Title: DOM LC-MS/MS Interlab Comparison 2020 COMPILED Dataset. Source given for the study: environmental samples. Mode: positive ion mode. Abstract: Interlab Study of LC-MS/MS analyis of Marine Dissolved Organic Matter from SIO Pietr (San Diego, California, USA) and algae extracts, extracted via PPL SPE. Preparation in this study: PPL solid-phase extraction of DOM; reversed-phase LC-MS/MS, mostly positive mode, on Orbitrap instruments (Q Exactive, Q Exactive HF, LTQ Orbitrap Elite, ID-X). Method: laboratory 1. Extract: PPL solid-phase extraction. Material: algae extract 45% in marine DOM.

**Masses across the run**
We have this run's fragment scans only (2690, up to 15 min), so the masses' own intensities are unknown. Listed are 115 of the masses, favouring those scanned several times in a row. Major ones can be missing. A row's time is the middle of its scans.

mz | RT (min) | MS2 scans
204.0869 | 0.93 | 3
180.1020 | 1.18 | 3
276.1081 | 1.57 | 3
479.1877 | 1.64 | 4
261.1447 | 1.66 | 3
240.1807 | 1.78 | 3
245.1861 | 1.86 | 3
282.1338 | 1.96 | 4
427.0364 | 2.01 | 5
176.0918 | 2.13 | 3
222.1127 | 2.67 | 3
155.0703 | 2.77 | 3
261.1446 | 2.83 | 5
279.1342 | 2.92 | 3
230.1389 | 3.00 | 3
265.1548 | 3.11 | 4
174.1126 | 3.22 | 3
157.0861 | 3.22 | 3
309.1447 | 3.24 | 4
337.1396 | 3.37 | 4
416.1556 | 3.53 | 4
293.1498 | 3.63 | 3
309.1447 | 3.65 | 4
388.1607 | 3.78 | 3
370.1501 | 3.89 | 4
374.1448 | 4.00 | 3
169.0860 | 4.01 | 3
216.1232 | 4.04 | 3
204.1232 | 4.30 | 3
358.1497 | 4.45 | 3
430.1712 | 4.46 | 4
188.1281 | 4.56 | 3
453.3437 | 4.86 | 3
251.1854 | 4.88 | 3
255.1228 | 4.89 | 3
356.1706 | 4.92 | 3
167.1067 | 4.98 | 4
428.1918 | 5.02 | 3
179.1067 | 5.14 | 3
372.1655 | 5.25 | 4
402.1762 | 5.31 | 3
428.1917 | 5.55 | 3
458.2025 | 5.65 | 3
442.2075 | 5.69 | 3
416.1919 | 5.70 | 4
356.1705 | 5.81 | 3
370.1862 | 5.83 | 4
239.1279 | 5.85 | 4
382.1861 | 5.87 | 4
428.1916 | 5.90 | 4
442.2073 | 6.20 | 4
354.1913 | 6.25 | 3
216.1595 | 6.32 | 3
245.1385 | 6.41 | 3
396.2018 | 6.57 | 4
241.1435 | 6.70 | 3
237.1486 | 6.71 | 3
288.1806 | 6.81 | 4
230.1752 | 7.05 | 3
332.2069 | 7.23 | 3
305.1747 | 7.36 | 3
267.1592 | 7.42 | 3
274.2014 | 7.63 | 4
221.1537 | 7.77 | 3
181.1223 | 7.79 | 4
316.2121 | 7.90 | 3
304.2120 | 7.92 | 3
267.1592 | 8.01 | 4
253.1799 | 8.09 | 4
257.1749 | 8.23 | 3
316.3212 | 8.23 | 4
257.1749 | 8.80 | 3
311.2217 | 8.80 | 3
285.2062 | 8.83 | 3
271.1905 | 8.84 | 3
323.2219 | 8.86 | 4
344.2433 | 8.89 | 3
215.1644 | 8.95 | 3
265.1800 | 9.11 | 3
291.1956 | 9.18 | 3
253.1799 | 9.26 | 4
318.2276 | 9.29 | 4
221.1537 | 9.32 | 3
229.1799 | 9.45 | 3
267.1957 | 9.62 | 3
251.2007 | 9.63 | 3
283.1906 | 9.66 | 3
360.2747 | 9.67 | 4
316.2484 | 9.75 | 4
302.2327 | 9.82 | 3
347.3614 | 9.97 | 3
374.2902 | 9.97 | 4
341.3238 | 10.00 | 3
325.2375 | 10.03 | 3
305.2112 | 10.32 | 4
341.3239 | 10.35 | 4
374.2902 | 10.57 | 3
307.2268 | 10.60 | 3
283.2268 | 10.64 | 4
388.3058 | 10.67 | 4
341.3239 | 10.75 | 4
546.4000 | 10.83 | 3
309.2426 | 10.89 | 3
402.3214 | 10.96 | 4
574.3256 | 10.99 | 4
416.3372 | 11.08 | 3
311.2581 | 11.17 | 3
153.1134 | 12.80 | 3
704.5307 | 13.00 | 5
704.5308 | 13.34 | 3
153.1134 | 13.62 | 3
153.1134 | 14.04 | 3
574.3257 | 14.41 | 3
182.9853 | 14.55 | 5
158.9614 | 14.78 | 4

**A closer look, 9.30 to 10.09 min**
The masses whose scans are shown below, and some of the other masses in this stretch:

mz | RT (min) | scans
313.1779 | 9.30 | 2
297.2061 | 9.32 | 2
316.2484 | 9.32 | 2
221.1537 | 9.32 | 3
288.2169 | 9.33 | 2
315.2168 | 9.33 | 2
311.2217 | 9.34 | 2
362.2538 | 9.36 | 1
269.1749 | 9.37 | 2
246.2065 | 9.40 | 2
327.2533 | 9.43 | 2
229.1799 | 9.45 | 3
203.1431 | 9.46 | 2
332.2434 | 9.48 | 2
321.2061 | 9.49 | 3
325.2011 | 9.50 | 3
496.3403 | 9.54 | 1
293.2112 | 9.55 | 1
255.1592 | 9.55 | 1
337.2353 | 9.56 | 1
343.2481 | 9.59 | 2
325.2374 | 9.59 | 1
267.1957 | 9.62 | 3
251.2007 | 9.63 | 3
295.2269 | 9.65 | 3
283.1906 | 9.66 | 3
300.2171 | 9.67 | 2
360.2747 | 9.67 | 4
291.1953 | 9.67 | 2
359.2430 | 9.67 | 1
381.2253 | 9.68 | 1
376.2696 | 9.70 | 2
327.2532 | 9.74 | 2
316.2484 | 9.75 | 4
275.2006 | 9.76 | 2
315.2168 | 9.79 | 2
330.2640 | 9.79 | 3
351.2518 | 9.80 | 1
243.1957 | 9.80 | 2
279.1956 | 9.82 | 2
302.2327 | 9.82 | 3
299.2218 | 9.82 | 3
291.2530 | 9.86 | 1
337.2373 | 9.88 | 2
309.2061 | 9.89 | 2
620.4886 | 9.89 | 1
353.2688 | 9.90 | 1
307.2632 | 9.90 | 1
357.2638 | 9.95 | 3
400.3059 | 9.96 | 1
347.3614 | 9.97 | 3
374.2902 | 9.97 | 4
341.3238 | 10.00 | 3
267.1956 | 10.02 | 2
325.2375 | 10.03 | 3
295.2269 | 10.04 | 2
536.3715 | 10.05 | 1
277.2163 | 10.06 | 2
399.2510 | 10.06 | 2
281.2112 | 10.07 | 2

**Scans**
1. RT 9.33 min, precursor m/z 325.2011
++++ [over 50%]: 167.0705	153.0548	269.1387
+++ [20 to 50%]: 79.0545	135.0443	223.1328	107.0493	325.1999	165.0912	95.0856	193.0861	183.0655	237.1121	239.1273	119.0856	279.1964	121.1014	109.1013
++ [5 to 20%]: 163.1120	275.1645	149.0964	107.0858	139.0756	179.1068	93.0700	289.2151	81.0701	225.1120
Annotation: Composition C18H29O5+; not identified further. Confidence 0.99.
Peaks: 79.0545 C6H7+; 81.0701 C6H9+; 93.0700 C7H9+; 95.0856 C7H11+; 107.0493 C7H7O+; 107.0858 C8H11+; 109.1013 C8H13+; 119.0856 C9H11+; 135.0443 C8H7O2+; 139.0756 C8H11O2+; 149.0964 C10H13O+; 153.0548 C8H9O3+; 163.1120 C11H15O+; 165.0912 C10H13O2+; 167.0705 C9H11O3+; 179.1068 C11H15O2+; 183.0655 C9H11O4+; 193.0861 C11H13O3+; 223.1328 C13H19O3+; 225.1120 C12H17O4+; 237.1121 C13H17O4+ loss of C5H12O; 239.1273 C13H19O4+ loss of C5H10O; 269.1387 C14H21O5+ loss of C4H8; 275.1645 C17H23O3+; 279.1964 C17H27O3+ loss of CH2O2; 325.1999 precursor

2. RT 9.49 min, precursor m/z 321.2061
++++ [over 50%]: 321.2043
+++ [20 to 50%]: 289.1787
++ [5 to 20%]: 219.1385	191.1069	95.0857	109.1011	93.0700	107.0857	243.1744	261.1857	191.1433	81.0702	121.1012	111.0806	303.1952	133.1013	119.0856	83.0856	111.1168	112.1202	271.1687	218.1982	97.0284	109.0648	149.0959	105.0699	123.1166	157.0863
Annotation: Losses from the precursor: H2O to 303.1952, C2H4O2 to 261.1857. Fragments with one fitting formula: 157.0863 C8H13O3+, 149.0959 C10H13O+, 133.1013 C10H13+, 123.1166 C9H15+, 119.0856 C9H11+, 111.1168 C8H15+, 111.0806 C7H11O+, 109.1011 C8H13+, 109.0648 C7H9O+, 107.0857 C8H11+, 105.0699 C8H9+, 97.0284 C5H5O2+, 95.0857 C7H11+, 93.0700 C7H9+, 83.0856 C6H11+, 81.0702 C6H9+.

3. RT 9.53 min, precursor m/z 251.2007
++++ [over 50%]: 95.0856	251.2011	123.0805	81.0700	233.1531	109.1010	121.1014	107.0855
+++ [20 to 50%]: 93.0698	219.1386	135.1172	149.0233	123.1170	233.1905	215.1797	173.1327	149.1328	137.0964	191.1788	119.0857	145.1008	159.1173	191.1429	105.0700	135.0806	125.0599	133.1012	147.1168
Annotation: Composition C16H27O2+; not identified further. Confidence 1.00.
Peaks: 81.0700 C6H9+; 93.0698 C7H9+; 95.0856 C7H11+; 105.0700 C8H9+; 107.0855 C8H11+; 109.1010 C8H13+; 119.0857 C9H11+; 123.0805 C8H11O+; 123.1170 C9H15+; 125.0599 C7H9O2+; 133.1012 C10H13+; 135.0806 C9H11O+; 135.1172 C10H15+; 137.0964 C9H13O+; 147.1168 C11H15+; 149.1328 C11H17+; 173.1327 C13H17+; 191.1429 C13H19O+ loss of C3H8O; 191.1788 C14H23+ loss of C2H4O2; 215.1797 C16H23+ loss of 2 H2O; 233.1905 C16H25O+ loss of H2O; 251.2011 precursor

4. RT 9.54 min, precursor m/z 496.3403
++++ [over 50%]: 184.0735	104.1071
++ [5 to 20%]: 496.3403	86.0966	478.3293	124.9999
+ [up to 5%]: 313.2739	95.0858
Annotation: [M+H]+ of LPC 16:0, C24H50NO7P (rule-based lipid annotation).
Peaks: 86.0966 C5H12N+; 104.1071 C5H14NO+; 124.9999 C2H6O4P+; 184.0735 C5H15NO4P+; 478.3293 C24H49NO6P+ loss of H2O; 496.3403 precursor

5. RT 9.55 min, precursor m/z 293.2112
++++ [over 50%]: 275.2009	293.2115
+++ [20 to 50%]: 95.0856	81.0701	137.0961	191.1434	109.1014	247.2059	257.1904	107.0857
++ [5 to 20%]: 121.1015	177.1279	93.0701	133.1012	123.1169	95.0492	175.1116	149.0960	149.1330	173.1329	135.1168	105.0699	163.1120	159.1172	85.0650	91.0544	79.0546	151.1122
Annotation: Composition C18H29O3+; not identified further. Confidence 0.99.
Peaks: 79.0546 C6H7+; 81.0701 C6H9+; 85.0650 C5H9O+; 91.0544 C7H7+; 93.0701 C7H9+; 95.0492 C6H7O+; 95.0856 C7H11+; 105.0699 C8H9+; 107.0857 C8H11+; 109.1014 C8H13+; 123.1169 C9H15+; 133.1012 C10H13+; 135.1168 C10H15+; 137.0961 C9H13O+; 149.0960 C10H13O+; 149.1330 C11H17+; 151.1122 C10H15O+; 159.1172 C12H15+; 163.1120 C11H15O+; 173.1329 C13H17+; 175.1116 C12H15O+; 177.1279 C12H17O+; 191.1434 C13H19O+; 247.2059 C17H27O+ loss of CH2O2; 257.1904 C18H25O+ loss of 2 H2O; 275.2009 C18H27O2+ loss of H2O; 293.2115 precursor

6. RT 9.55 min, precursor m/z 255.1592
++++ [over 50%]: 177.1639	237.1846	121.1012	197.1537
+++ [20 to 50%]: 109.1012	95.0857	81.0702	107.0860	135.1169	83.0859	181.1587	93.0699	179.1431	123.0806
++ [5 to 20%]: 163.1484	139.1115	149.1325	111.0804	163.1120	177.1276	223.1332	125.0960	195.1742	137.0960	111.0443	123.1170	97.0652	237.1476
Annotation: Composition C14H23O4+; not identified further. Confidence 0.98.
Peaks: 81.0702 C6H9+; 83.0859 C6H11+; 93.0699 C7H9+; 95.0857 C7H11+; 97.0652 C6H9O+; 107.0860 C8H11+; 109.1012 C8H13+; 111.0443 C6H7O2+; 111.0804 C7H11O+; 123.0806 C8H11O+; 123.1170 C9H15+; 125.0960 C8H13O+; 135.1169 C10H15+; 137.0960 C9H13O+; 139.1115 C9H15O+; 149.1325 C11H17+; 163.1120 C11H15O+ loss of C3H8O3; 163.1484 C12H19+ loss of C2H4O4; 177.1276 C12H17O+ loss of C2H6O3; 177.1639 C13H21+ loss of CH2O4; 179.1431 C12H19O+ loss of C2H4O3; 181.1587 C12H21O+ loss of C2H2O3; 197.1537 C12H21O2+ loss of C2H2O2; 223.1332 C13H19O3+ loss of CH4O

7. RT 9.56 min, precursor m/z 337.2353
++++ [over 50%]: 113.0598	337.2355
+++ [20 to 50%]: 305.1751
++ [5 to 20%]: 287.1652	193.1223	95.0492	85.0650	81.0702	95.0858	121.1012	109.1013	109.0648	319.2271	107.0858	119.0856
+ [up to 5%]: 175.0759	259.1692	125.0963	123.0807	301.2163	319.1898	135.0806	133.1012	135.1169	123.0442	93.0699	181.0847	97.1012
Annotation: Tentative composition C18H34NaO4+. Another ion of the same compound would help confirm this. Confidence 0.78.
Peaks: 81.0702 C6H9+; 85.0650 C5H9O+; 95.0492 C6H7O+; 95.0858 C7H11+; 107.0858 C8H11+; 109.0648 C7H9O+; 109.1013 C8H13+; 113.0598 C6H9O2+; 119.0856 C9H11+; 123.0807 C8H11O+; 125.0963 C8H13O+; 337.2355 precursor

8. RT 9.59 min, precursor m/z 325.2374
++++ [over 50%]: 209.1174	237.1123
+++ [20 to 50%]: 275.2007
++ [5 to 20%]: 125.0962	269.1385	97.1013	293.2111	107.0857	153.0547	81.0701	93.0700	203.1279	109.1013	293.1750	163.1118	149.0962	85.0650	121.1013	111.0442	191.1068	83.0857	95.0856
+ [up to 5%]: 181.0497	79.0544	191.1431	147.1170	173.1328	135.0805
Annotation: Ion C19H33O4+, likely [M+H]+ of C19H32O4; structure open. Confidence 0.73.
Peaks: 79.0544 C6H7+; 81.0701 C6H9+; 83.0857 C6H11+; 85.0650 C5H9O+; 93.0700 C7H9+; 95.0856 C7H11+; 97.1013 C7H13+; 107.0857 C8H11+; 109.1013 C8H13+; 111.0442 C6H7O2+; 125.0962 C8H13O+; 135.0805 C9H11O+; 147.1170 C11H15+; 149.0962 C10H13O+; 153.0547 C8H9O3+; 163.1118 C11H15O+; 173.1328 C13H17+; 191.1431 C13H19O+; 203.1279 C10H19O4+; 209.1174 C12H17O3+; 275.2007 C18H27O2+; 293.2111 C18H29O3+ loss of CH4O

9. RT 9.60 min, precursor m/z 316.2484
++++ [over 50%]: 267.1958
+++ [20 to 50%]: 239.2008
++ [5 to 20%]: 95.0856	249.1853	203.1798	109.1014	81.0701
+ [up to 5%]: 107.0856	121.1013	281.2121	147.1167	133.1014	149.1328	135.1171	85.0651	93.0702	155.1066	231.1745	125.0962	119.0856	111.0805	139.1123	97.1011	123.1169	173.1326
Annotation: Composition C17H34NO4+; not identified further. Confidence 1.00.
Peaks: 81.0701 C6H9+; 95.0856 C7H11+; 107.0856 C8H11+; 109.1014 C8H13+; 203.1798 C15H23+; 239.2008 C15H27O2+ loss of C2H7NO2; 249.1853 C16H25O2+; 267.1958 C16H27O3+

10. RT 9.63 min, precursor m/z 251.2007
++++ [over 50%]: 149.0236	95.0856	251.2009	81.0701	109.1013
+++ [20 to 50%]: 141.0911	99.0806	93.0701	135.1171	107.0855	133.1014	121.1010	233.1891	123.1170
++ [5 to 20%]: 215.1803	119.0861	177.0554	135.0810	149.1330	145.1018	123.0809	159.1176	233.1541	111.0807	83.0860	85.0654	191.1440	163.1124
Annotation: Composition C16H27O2+; not identified further. Confidence 1.00.
Peaks: 81.0701 C6H9+; 83.0860 C6H11+; 85.0654 C5H9O+; 93.0701 C7H9+; 95.0856 C7H11+; 99.0806 C6H11O+; 107.0855 C8H11+; 109.1013 C8H13+; 111.0807 C7H11O+; 119.0861 C9H11+; 123.0809 C8H11O+; 123.1170 C9H15+; 133.1014 C10H13+; 135.0810 C9H11O+; 135.1171 C10H15+; 141.0911 C8H13O2+; 149.1330 C11H17+; 163.1124 C11H15O+ loss of C5H12O; 191.1440 C13H19O+ loss of C3H8O; 215.1803 C16H23+ loss of 2 H2O; 251.2009 precursor

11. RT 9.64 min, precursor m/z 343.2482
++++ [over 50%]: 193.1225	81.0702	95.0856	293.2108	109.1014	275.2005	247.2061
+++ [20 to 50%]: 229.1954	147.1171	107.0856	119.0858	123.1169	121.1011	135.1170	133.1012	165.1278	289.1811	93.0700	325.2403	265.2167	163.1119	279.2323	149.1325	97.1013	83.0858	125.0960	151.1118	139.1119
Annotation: Ion C19H35O5+, likely [M+H]+ of C19H34O5; structure open. Confidence 0.94.
Peaks: 81.0702 C6H9+; 83.0858 C6H11+; 93.0700 C7H9+; 95.0856 C7H11+; 97.1013 C7H13+; 107.0856 C8H11+; 109.1014 C8H13+; 119.0858 C9H11+; 123.1169 C9H15+; 125.0960 C8H13O+; 133.1012 C10H13+; 135.1170 C10H15+; 139.1119 C9H15O+; 147.1171 C11H15+; 149.1325 C11H17+; 151.1118 C10H15O+; 163.1119 C11H15O+; 165.1278 C11H17O+; 229.1954 C17H25+; 247.2061 C17H27O+; 265.2167 C17H29O2+ loss of C2H6O3; 275.2005 C18H27O2+; 279.2323 C18H31O2+ loss of CH2O2 + H2O; 293.2108 C18H29O3+

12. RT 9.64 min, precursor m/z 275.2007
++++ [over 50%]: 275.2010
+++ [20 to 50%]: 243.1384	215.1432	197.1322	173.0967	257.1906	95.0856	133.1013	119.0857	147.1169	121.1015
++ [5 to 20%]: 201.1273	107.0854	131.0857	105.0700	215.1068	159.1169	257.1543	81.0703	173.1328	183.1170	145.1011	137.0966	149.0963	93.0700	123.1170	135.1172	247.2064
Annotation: Composition C18H27O2+; not identified further. Confidence 1.00.
Peaks: 81.0703 C6H9+; 93.0700 C7H9+; 95.0856 C7H11+; 105.0700 C8H9+; 107.0854 C8H11+; 119.0857 C9H11+; 123.1170 C9H15+; 131.0857 C10H11+; 133.1013 C10H13+; 135.1172 C10H15+; 137.0966 C9H13O+; 145.1011 C11H13+; 147.1169 C11H15+; 149.0963 C10H13O+; 159.1169 C12H15+; 173.0967 C12H13O+; 173.1328 C13H17+; 197.1322 C15H17+; 201.1273 C14H17O+ loss of C4H10O; 215.1432 C15H19O+ loss of C3H8O; 247.2064 C17H27O+ loss of CO; 257.1906 C18H25O+ loss of H2O; 275.2010 precursor

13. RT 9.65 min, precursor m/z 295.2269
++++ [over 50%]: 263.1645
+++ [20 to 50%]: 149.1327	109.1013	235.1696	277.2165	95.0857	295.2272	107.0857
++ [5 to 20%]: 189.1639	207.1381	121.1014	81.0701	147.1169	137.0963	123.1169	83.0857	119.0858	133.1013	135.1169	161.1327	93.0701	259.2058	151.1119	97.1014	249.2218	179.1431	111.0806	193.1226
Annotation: Composition C18H31O3+; not identified further. Confidence 1.00.
Peaks: 81.0701 C6H9+; 83.0857 C6H11+; 93.0701 C7H9+; 95.0857 C7H11+; 97.1014 C7H13+; 107.0857 C8H11+; 109.1013 C8H13+; 111.0806 C7H11O+; 119.0858 C9H11+; 123.1169 C9H15+; 133.1013 C10H13+; 135.1169 C10H15+; 137.0963 C9H13O+; 147.1169 C11H15+; 149.1327 C11H17+; 151.1119 C10H15O+; 161.1327 C12H17+; 179.1431 C12H19O+; 189.1639 C14H21+; 193.1226 C12H17O2+; 207.1381 C13H19O2+ loss of C5H12O; 235.1696 C15H23O2+ loss of C3H8O; 249.2218 C17H29O+ loss of CH2O2; 259.2058 C18H27O+ loss of 2 H2O; 277.2165 C18H29O2+ loss of H2O; 295.2272 precursor

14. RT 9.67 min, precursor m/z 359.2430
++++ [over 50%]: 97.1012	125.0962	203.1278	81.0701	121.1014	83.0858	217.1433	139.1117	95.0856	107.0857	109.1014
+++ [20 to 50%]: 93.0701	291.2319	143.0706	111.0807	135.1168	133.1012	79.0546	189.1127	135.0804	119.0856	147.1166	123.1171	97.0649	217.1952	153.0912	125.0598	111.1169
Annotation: Composition C19H35O6+; not identified further. Confidence 0.99.
Peaks: 79.0546 C6H7+; 81.0701 C6H9+; 83.0858 C6H11+; 93.0701 C7H9+; 95.0856 C7H11+; 97.0649 C6H9O+; 97.1012 C7H13+; 107.0857 C8H11+; 109.1014 C8H13+; 111.0807 C7H11O+; 111.1169 C8H15+; 119.0856 C9H11+; 123.1171 C9H15+; 125.0598 C7H9O2+; 125.0962 C8H13O+; 133.1012 C10H13+; 135.0804 C9H11O+; 135.1168 C10H15+; 139.1117 C9H15O+; 143.0706 C7H11O3+; 147.1166 C11H15+; 153.0912 C9H13O2+; 189.1127 C9H17O4+; 203.1278 C10H19O4+; 217.1433 C11H21O4+; 217.1952 C16H25+

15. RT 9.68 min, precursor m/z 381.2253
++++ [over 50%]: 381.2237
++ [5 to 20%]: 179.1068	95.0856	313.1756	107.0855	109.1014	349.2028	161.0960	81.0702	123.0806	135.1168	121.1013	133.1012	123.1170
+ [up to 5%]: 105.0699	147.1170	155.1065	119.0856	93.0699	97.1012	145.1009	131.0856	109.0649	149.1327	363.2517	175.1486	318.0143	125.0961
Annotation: Ion C19H34NaO6+, likely [M+Na]+ of C19H34O6; structure open. Another ion of the same compound would help confirm this. Confidence 0.88.
Peaks: 81.0702 C6H9+; 93.0699 C7H9+; 95.0856 C7H11+; 97.1012 C7H13+; 105.0699 C8H9+; 107.0855 C8H11+; 109.0649 C7H9O+; 109.1014 C8H13+; 119.0856 C9H11+; 123.0806 C8H11O+; 123.1170 C9H15+; 125.0961 C8H13O+; 131.0856 C10H11+; 133.1012 C10H13+; 135.1168 C10H15+; 145.1009 C11H13+; 147.1170 C11H15+; 149.1327 C11H17+; 155.1065 C9H15O2+; 161.0960 C11H13O+; 175.1486 C13H19+; 179.1068 C11H15O2+; 381.2237 precursor

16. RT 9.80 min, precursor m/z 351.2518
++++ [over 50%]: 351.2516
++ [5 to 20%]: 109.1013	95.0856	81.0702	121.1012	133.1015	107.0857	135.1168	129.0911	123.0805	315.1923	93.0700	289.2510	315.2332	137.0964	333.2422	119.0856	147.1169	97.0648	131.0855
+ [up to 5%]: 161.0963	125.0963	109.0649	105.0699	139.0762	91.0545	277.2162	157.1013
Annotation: Formula only (level 4): ion C21H35O4+; adduct uncertain.
Peaks: 81.0702 C6H9+; 91.0545 C7H7+; 93.0700 C7H9+; 95.0856 C7H11+; 97.0648 C6H9O+; 105.0699 C8H9+; 107.0857 C8H11+; 109.0649 C7H9O+; 109.1013 C8H13+; 119.0856 C9H11+; 123.0805 C8H11O+; 125.0963 C8H13O+; 129.0911 C7H13O2+; 131.0855 C10H11+; 133.1015 C10H13+; 135.1168 C10H15+; 137.0964 C9H13O+; 139.0762 C8H11O2+; 147.1169 C11H15+; 157.1013 C12H13+; 161.0963 C11H13O+; 277.2162 C18H29O2+ loss of C3H6O2; 315.2332 C21H31O2+ loss of 2 H2O; 333.2422 C21H33O3+ loss of H2O; 351.2516 precursor

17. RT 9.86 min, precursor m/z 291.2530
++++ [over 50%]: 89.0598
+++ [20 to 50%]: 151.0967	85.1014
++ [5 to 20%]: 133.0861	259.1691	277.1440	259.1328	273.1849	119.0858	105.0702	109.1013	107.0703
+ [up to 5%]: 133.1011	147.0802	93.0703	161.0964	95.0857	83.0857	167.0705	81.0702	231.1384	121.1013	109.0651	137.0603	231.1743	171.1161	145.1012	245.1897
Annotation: Ion C16H35O4+, likely [M+H]+ of C16H34O4; structure open. Confidence 0.90.
Peaks: 81.0702 C6H9+; 83.0857 C6H11+; 85.1014 C6H13+; 93.0703 C7H9+; 95.0857 C7H11+; 105.0702 C8H9+; 107.0703 C4H11O3+; 109.1013 C8H13+; 119.0858 C9H11+; 133.1011 C10H13+; 151.0967 C6H15O4+

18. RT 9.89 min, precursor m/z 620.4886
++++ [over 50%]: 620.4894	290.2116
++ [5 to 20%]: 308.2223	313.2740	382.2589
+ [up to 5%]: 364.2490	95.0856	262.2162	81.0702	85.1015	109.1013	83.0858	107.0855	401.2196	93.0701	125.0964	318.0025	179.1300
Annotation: Tentative composition C37H66NO6+. Confidence 0.84.
Peaks: 81.0702 C6H9+; 85.1015 C6H13+; 95.0856 C7H11+; 109.1013 C8H13+; 262.2162 C17H28NO+; 290.2116 C18H28NO2+; 308.2223 C18H30NO3+; 313.2740 C19H37O3+; 364.2490 C21H34NO4+; 382.2589 C21H36NO5+; 620.4894 precursor

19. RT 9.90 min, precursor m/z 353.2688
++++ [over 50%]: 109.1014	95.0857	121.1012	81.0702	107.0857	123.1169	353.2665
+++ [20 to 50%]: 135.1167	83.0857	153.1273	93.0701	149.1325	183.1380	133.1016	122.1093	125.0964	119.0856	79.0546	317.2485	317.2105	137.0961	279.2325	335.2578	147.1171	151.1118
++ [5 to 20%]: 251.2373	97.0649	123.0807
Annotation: Level 3: related to FA 20:3, with +CH2O2 (+46.0055 Da). Ion C21H37O4+, neutral C21H36O4. The formula is firmer than the structure.
Peaks: 79.0546 C6H7+; 81.0702 C6H9+; 83.0857 C6H11+; 93.0701 C7H9+; 95.0857 C7H11+; 97.0649 C6H9O+; 107.0857 C8H11+; 109.1014 C8H13+; 119.0856 C9H11+; 123.0807 C8H11O+; 123.1169 C9H15+; 133.1016 C10H13+; 135.1167 C10H15+; 137.0961 C9H13O+; 147.1171 C11H15+; 149.1325 C11H17+; 151.1118 C10H15O+; 153.1273 C10H17O+; 183.1380 C11H19O2+; 335.2578 C21H35O3+ loss of H2O; 353.2665 precursor

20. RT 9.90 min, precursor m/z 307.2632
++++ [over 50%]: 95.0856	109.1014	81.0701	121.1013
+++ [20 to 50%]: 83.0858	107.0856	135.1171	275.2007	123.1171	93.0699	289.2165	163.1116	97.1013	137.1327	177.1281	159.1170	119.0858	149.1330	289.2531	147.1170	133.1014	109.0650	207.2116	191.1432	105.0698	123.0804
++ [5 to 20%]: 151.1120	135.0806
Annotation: Ion C20H35O2+, likely [M+H]+ of C20H34O2; structure open. Confidence 0.78.
Peaks: 81.0701 C6H9+; 83.0858 C6H11+; 93.0699 C7H9+; 95.0856 C7H11+; 97.1013 C7H13+; 105.0698 C8H9+; 107.0856 C8H11+; 109.0650 C7H9O+; 109.1014 C8H13+; 119.0858 C9H11+; 123.0804 C8H11O+; 123.1171 C9H15+; 133.1014 C10H13+; 135.0806 C9H11O+; 135.1171 C10H15+; 137.1327 C10H17+; 147.1170 C11H15+; 149.1330 C11H17+; 151.1120 C10H15O+; 159.1170 C12H15+; 163.1116 C11H15O+; 177.1281 C12H17O+; 191.1432 C13H19O+; 207.2116 C15H27+; 289.2531 C20H33O+ loss of H2O

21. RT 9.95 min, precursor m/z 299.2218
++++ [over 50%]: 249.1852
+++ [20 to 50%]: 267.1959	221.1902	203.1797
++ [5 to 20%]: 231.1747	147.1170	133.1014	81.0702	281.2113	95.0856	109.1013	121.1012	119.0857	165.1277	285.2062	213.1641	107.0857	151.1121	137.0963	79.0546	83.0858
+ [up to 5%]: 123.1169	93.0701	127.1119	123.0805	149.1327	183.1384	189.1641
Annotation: Tentatively the lipid FA 16:2;O2 methyl ester (C17H30O4, [M+H]+). Confidence 0.55.
Peaks: 79.0546 C6H7+; 81.0702 C6H9+; 83.0858 C6H11+; 93.0701 C7H9+; 95.0856 C7H11+; 107.0857 C8H11+; 109.1013 C8H13+; 119.0857 C9H11+; 123.1169 C9H15+; 133.1014 C10H13+; 137.0963 C9H13O+; 147.1170 C11H15+; 151.1121 C10H15O+; 165.1277 C11H17O+; 203.1797 C15H23+; 213.1641 C16H21+; 221.1902 C15H25O+ loss of C2H6O3; 231.1747 C16H23O+; 249.1852 C16H25O2+; 267.1959 C16H27O3+ loss of CH4O; 281.2113 C17H29O3+ loss of H2O; 285.2062 C16H29O4+ loss of CH2

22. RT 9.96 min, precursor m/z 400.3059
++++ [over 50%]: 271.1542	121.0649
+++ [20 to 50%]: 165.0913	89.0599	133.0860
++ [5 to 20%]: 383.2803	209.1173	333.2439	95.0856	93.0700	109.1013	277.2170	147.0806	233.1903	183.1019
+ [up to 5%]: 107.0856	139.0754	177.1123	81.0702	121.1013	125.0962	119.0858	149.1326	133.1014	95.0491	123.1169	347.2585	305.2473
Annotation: Composition C22H42NO5+; not identified further. Confidence 1.00.
Peaks: 81.0702 C6H9+; 93.0700 C7H9+; 95.0856 C7H11+; 107.0856 C8H11+; 109.1013 C8H13+; 119.0858 C9H11+; 121.0649 C8H9O+; 125.0962 C8H13O+; 139.0754 C8H11O2+; 147.0806 C10H11O+; 149.1326 C11H17+; 165.0913 C10H13O2+; 183.1019 C10H15O3+; 209.1173 C12H17O3+; 271.1542 C14H23O5+; 383.2803 C22H39O5+ loss of NH3

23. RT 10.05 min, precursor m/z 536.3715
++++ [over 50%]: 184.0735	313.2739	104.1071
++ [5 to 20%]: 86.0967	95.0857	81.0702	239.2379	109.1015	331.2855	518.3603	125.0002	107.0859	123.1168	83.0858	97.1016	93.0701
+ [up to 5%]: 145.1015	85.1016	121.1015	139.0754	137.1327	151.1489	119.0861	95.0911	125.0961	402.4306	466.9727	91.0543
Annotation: Lipid: LPC 19:1 (C27H54NO7P, [M+H]+). Double-bond position and branching are not determined.
Peaks: 81.0702 C6H9+; 83.0858 C6H11+; 85.1016 C6H13+; 86.0967 C5H12N+; 93.0701 C7H9+; 95.0857 C7H11+; 97.1016 C7H13+; 104.1071 C5H14NO+; 107.0859 C8H11+; 109.1015 C8H13+; 123.1168 C9H15+; 125.0002 C2H6O4P+; 137.1327 C10H17+; 139.0754 C8H11O2+; 145.1015 C11H13+; 184.0735 C5H15NO4P+; 239.2379 C16H31O+; 313.2739 C19H37O3+; 331.2855 C19H39O4+; 518.3603 C27H53NO6P+ loss of H2O

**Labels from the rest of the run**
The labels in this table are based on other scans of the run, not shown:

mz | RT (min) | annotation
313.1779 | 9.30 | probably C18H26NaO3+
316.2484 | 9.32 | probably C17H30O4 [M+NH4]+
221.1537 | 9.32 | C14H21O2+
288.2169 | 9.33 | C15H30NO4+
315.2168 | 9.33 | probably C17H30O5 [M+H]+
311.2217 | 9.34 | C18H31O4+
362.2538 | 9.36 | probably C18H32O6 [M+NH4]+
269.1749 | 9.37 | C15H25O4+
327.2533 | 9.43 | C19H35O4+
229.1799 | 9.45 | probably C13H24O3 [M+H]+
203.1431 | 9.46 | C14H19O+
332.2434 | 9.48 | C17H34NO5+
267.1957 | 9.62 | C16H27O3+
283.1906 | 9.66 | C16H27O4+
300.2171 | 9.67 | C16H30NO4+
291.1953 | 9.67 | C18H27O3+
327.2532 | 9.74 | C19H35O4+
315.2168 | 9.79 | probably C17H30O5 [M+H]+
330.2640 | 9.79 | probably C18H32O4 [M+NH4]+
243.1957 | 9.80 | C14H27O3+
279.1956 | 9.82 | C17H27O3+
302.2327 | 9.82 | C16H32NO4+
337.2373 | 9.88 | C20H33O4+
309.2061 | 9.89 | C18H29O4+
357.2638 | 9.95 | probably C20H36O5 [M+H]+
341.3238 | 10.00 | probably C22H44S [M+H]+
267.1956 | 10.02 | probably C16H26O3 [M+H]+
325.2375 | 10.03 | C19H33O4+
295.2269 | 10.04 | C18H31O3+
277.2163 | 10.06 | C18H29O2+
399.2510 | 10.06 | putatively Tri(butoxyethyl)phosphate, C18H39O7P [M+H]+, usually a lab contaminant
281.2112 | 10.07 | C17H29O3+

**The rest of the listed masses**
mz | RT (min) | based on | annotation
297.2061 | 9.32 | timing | probably [M+H-H2O]+ of the molecule that gives 315.2168 (C17H30O5)
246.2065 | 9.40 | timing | probably [M+NH4]+ of the molecule that gives 229.1799 (C13H24O3)
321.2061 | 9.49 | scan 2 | unlabelled
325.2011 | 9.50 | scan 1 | C18H29O5+
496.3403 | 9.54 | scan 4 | LPC 16:0, C24H50NO7P [M+H]+
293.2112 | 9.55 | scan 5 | C18H29O3+
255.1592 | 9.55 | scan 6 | C14H23O4+
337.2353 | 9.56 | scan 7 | tentatively C18H34NaO4+
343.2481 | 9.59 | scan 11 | probably C19H34O5 [M+H]+
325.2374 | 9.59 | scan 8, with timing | probably [M+H-H2O]+ of the molecule that gives 343.2481 (C19H34O5)
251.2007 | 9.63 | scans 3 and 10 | C16H27O2+
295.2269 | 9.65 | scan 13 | C18H31O3+
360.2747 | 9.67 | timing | probably [M+NH4]+ of the molecule that gives 343.2481 (C19H34O5)
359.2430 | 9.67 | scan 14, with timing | probably [M+H]+ of the molecule that gives 381.2253 (C19H34O6)
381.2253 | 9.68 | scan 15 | probably C19H34O6 [M+Na]+
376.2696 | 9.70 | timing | probably [M+NH4]+ of the molecule that gives 381.2253 (C19H34O6)
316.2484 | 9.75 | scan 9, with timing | probably [M+NH4]+ of the molecule that gives 299.2218 (tentatively FA 16:2;O2 methyl ester)
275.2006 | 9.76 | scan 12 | C18H27O2+
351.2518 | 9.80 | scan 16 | C21H35O4+
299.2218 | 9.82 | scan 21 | tentatively FA 16:2;O2 methyl ester, C17H30O4 [M+H]+
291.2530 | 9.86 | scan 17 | probably C16H34O4 [M+H]+
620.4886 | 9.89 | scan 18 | tentatively C37H66NO6+
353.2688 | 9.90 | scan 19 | C21H37O4+
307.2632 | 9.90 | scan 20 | probably C20H34O2 [M+H]+
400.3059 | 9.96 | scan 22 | C22H42NO5+
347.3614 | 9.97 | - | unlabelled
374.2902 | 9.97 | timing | probably [M+NH4]+ of the molecule that gives 357.2638 (C20H36O5)
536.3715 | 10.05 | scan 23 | LPC 19:1, C27H54NO7P [M+H]+

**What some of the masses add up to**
- At 9.33 min, 2 masses probably come from one molecule, C17H30O5: 315.2168 [M+H]+ and 297.2061 [M+H-H2O]+.
- At 9.45 min, 2 masses probably come from one molecule, C13H24O3: 229.1799 [M+H]+ and 246.2065 [M+NH4]+.
- At 9.59 min, 3 masses probably come from one molecule, C19H34O5: 343.2481 [M+H]+, 360.2747 [M+NH4]+ and 325.2374 [M+H-H2O]+.
- At 9.68 min, 3 masses probably come from one molecule, C19H34O6: 381.2253 [M+Na]+, 359.2430 [M+H]+ and 376.2696 [M+NH4]+.
- At 9.82 min, 2 masses probably come from one molecule, tentatively FA 16:2;O2 methyl ester (C17H30O4): 299.2218 [M+H]+ and 316.2484 [M+NH4]+.
- At 9.95 min, 2 masses probably come from one molecule, C20H36O5: 357.2638 [M+H]+ and 374.2902 [M+NH4]+.